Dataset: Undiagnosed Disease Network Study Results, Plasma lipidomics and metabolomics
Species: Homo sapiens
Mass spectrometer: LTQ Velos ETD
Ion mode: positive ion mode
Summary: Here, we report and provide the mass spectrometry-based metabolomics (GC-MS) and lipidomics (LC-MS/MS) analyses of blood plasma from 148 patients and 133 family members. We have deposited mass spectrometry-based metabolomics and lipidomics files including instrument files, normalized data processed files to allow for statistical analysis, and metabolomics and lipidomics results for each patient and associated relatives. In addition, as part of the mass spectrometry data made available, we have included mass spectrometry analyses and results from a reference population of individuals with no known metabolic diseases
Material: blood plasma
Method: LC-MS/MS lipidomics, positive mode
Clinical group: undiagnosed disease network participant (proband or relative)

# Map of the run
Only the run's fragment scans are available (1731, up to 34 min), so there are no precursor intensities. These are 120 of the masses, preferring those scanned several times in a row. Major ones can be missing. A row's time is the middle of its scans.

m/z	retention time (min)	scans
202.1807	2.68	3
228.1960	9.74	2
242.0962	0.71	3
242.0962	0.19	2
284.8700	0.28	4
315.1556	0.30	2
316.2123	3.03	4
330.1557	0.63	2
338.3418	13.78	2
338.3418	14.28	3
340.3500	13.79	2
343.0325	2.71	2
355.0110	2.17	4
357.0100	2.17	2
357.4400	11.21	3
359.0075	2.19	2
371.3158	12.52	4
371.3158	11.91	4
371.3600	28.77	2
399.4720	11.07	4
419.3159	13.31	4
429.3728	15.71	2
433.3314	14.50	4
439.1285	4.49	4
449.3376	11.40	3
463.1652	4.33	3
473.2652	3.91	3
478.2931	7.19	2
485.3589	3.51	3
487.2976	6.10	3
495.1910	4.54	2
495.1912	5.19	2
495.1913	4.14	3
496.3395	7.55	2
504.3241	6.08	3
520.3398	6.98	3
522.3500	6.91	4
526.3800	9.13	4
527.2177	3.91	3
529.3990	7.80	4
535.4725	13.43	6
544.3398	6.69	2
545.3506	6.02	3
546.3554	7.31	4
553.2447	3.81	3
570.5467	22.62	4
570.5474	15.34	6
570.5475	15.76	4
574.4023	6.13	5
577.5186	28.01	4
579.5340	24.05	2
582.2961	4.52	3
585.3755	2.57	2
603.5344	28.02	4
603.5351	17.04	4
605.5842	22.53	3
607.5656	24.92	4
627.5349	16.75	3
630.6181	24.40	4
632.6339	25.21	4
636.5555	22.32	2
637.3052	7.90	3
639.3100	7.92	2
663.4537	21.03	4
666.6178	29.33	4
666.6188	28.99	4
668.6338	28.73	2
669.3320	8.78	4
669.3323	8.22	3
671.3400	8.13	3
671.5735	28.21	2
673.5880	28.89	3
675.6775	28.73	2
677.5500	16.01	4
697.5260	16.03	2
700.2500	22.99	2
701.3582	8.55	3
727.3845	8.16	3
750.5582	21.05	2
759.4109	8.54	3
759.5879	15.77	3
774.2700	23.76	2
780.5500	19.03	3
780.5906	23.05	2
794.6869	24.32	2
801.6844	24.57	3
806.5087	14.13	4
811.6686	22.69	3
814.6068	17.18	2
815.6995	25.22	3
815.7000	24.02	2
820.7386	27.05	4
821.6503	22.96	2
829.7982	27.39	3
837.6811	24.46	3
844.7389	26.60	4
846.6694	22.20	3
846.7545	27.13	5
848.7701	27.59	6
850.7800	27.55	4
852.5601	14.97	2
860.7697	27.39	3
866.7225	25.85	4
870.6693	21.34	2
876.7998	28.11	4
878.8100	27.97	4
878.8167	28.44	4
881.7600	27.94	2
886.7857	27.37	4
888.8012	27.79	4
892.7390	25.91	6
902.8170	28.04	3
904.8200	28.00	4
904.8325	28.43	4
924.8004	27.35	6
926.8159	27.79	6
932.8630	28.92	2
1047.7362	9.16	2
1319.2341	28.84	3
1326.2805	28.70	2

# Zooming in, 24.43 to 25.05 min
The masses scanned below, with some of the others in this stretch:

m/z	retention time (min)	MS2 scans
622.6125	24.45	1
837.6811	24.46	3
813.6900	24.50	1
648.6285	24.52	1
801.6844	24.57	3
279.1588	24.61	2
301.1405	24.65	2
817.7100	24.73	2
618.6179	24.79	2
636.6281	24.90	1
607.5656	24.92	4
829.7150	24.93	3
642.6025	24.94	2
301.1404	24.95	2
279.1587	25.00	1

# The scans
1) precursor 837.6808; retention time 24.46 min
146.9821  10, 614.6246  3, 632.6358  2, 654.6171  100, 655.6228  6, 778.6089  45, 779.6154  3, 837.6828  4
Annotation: Probably SM 42:1;O2, C47H95N2O6P, as [M+Na]+. Estimated probability 0.83.
Annotated peaks: m/z 837.6828 C47H95N2NaO6P+ (precursor); m/z 778.6089 C44H86NNaO6P+ (C3H9N lost); m/z 146.9821 C2H5NaO4P+

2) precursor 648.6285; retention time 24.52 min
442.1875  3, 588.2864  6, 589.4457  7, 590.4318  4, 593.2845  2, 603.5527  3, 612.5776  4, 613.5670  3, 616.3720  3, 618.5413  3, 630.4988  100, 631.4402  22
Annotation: Composition C42H82NO3+; not identified further. A better scan would help confirm this. Some main peaks are unassigned, so the spectrum may be mixed.

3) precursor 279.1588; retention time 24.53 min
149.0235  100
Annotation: C16H23O4+; most likely C16H22O4 as [M+H]+. No structure assigned. Estimated probability 0.82. Class: Benzene and substituted derivatives.
Ranked candidates for C16H22O4 [M+H]+: 27% Dibutyl phthalate, CCCCOC(=O)c1ccccc1C(=O)OCCCC; 6% Diisobutyl phthalate, CC(C)COC(=O)c1ccccc1C(=O)OCC(C)C; 6% Octyl hydrogen phthalate, CCCCCCCCOC(=O)c1ccccc1C(=O)O; 61% something else
Annotated peaks: m/z 149.0235 C8H5O3+

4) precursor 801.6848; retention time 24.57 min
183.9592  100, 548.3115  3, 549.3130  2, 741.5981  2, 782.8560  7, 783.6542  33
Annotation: Best ion formula, uncertain: C46H94N2O6P+. A better scan would help confirm this. Some main peaks are unassigned, so the spectrum may be mixed.

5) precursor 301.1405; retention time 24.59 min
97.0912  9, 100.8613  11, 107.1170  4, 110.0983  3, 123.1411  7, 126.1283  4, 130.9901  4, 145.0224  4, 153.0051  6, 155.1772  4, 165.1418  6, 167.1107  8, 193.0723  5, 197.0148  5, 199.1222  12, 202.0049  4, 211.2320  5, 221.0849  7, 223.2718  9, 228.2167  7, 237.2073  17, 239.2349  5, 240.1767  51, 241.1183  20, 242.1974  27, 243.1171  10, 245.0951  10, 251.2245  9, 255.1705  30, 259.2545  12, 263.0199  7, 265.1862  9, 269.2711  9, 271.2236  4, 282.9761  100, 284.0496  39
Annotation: Composition C16H22NaO4+; not identified further. Another ion of the same compound would help confirm this. Some main peaks are unassigned, so the spectrum may be mixed.

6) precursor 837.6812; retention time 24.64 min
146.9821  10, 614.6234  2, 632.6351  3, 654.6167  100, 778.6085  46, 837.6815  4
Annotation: Probably SM 42:1;O2, C47H95N2O6P, as [M+Na]+. Estimated probability 0.83.
Annotated peaks: m/z 837.6815 C47H95N2NaO6P+ (precursor); m/z 778.6085 C44H86NNaO6P+ (C3H9N lost); m/z 146.9821 C2H5NaO4P+

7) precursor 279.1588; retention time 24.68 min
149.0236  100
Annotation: C16H23O4+; most likely C16H22O4 as [M+H]+. No structure assigned. Estimated probability 0.76. Class: Benzene and substituted derivatives. A better scan would help confirm this.
Ranked candidates for C16H22O4 [M+H]+: 27% Diisobutyl phthalate, CC(C)COC(=O)c1ccccc1C(=O)OCC(C)C; 7% Dibutyl phthalate, CCCCOC(=O)c1ccccc1C(=O)OCCCC; 5% Octyl hydrogen phthalate, CCCCCCCCOC(=O)c1ccccc1C(=O)O; 61% something else
Annotated peaks: m/z 149.0236 C8H5O3+

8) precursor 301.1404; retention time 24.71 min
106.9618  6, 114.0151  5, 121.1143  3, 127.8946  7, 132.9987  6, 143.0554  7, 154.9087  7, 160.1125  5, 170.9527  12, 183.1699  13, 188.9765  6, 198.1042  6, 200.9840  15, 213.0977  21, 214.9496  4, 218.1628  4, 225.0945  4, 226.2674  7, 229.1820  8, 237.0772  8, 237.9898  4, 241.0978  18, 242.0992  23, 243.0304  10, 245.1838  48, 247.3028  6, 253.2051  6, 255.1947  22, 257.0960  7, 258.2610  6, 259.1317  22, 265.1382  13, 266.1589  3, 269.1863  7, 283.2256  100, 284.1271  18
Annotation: Composition C16H22NaO4+; not identified further. Another ion of the same compound would help confirm this. Some main peaks are unassigned, so the spectrum may be mixed.

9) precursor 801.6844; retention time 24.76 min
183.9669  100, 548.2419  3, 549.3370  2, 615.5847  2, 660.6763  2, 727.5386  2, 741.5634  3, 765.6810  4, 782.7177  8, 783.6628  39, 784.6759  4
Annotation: Best ion formula, uncertain: C46H94N2O6P+. A better scan would help confirm this.

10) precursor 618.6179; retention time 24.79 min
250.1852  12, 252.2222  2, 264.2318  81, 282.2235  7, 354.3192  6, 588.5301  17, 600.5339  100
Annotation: Composition C41H80NO2+; not identified further. A better scan would help confirm this. Some main peaks are unassigned, so the spectrum may be mixed.

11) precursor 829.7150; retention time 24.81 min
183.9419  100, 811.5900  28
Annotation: Best ion formula, uncertain: C48H98N2O6P+. Some main peaks are unassigned, so the spectrum may be mixed.

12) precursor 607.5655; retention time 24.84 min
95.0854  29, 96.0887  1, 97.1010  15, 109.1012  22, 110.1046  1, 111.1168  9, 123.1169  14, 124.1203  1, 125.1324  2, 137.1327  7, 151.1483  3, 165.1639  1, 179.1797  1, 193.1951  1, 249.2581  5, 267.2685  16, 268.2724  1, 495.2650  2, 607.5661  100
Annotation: Composition C39H75O4+; not identified further. Estimated probability 1.00. Class: Glycerolipids.
Annotated peaks: m/z 607.5661 C39H75O4+ (precursor); m/z 267.2685 C18H35O+; m/z 249.2581 C18H33+; m/z 193.1951 C14H25+; m/z 179.1797 C13H23+; m/z 165.1639 C12H21+; m/z 151.1483 C11H19+; m/z 137.1327 C10H17+; m/z 125.1324 C9H17+; m/z 123.1169 C9H15+; m/z 111.1168 C8H15+; m/z 109.1012 C8H13+; m/z 97.1010 C7H13+; m/z 95.0854 C7H11+

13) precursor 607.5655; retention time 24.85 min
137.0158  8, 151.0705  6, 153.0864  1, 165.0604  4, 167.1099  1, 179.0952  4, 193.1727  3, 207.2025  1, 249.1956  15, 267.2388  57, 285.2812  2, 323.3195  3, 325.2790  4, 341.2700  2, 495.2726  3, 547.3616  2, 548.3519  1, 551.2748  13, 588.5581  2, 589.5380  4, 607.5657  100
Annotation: Composition C39H75O4+; not identified further. A better scan would help confirm this.

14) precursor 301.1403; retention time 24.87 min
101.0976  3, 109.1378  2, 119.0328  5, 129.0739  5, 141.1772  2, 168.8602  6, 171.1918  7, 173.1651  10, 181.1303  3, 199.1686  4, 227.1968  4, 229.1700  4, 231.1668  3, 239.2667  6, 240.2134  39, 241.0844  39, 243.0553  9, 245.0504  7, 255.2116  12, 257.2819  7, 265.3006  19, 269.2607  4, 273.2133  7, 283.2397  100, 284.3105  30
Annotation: Composition C16H22NaO4+; not identified further. Another ion of the same compound would help confirm this. Some main peaks are unassigned, so the spectrum may be mixed.

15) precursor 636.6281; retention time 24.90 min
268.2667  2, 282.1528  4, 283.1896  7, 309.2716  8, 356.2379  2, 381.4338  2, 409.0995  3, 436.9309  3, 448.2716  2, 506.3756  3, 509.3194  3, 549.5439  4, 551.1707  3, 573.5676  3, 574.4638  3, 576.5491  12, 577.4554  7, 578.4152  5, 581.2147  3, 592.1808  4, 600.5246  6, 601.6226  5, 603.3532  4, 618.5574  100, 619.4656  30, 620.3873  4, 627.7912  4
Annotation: Best ion formula, uncertain: C41H82NO3+. A better scan would help confirm this. Some main peaks are unassigned, so the spectrum may be mixed.

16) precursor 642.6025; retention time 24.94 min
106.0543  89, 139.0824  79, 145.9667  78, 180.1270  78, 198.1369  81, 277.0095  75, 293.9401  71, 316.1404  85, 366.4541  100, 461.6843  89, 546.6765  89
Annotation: Best ion formula, uncertain: C39H80NO5+.

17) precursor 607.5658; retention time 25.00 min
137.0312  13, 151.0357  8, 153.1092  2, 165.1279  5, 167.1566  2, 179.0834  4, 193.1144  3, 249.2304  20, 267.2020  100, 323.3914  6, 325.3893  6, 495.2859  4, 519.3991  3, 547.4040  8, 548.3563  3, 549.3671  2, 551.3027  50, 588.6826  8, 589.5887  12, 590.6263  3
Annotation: Composition C39H75O4+; not identified further. A better scan would help confirm this.

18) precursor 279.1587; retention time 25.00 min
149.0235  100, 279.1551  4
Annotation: C16H23O4+; most likely C16H22O4 as [M+H]+. No structure assigned. Estimated probability 0.82. Class: Benzene and substituted derivatives.
Ranked candidates for C16H22O4 [M+H]+: 27% Dibutyl phthalate, CCCCOC(=O)c1ccccc1C(=O)OCCCC; 7% Diisobutyl phthalate, CC(C)COC(=O)c1ccccc1C(=O)OCC(C)C; 7% Octyl hydrogen phthalate, CCCCCCCCOC(=O)c1ccccc1C(=O)O; 59% something else
Annotated peaks: m/z 149.0235 C8H5O3+

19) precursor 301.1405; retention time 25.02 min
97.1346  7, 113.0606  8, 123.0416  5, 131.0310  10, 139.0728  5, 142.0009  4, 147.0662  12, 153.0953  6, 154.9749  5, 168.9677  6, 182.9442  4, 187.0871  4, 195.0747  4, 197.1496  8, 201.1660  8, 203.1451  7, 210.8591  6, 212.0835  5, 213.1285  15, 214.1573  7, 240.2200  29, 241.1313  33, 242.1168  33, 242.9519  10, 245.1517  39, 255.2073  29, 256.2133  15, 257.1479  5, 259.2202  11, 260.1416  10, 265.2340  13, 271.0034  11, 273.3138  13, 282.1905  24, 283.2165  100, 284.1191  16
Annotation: Best ion formula, uncertain: C16H22NaO4+. May be an in-source fragment. Some main peaks are unassigned, so the spectrum may be mixed.

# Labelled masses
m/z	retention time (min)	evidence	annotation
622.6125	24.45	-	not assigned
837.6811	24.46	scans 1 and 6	likely SM 42:1;O2, C47H95N2O6P [M+Na]+
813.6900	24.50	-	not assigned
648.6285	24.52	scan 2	probably C42H82NO3+ (the spectrum may be mixed)
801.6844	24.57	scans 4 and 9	tentatively C46H94N2O6P+ (the spectrum may be mixed)
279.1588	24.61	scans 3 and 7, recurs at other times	probably C16H22O4 [M+H]+ (perhaps background, or a peak's tail)
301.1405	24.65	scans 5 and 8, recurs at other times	probably C16H22NaO4+ (the spectrum may be mixed) (perhaps background, or a peak's tail)
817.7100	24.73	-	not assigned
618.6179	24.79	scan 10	probably C41H80NO2+ (the spectrum may be mixed)
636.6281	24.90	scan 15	tentatively C41H82NO3+ (the spectrum may be mixed)
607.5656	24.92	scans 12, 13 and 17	C39H75O4+
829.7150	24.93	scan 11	tentatively C48H98N2O6P+ (the spectrum may be mixed)
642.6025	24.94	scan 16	tentatively C39H80NO5+
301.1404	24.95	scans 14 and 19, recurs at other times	probably C16H22NaO4+ (the spectrum may be mixed) (perhaps background, or a peak's tail)
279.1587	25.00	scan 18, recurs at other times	probably C16H22O4 [M+H]+ (perhaps background, or a peak's tail)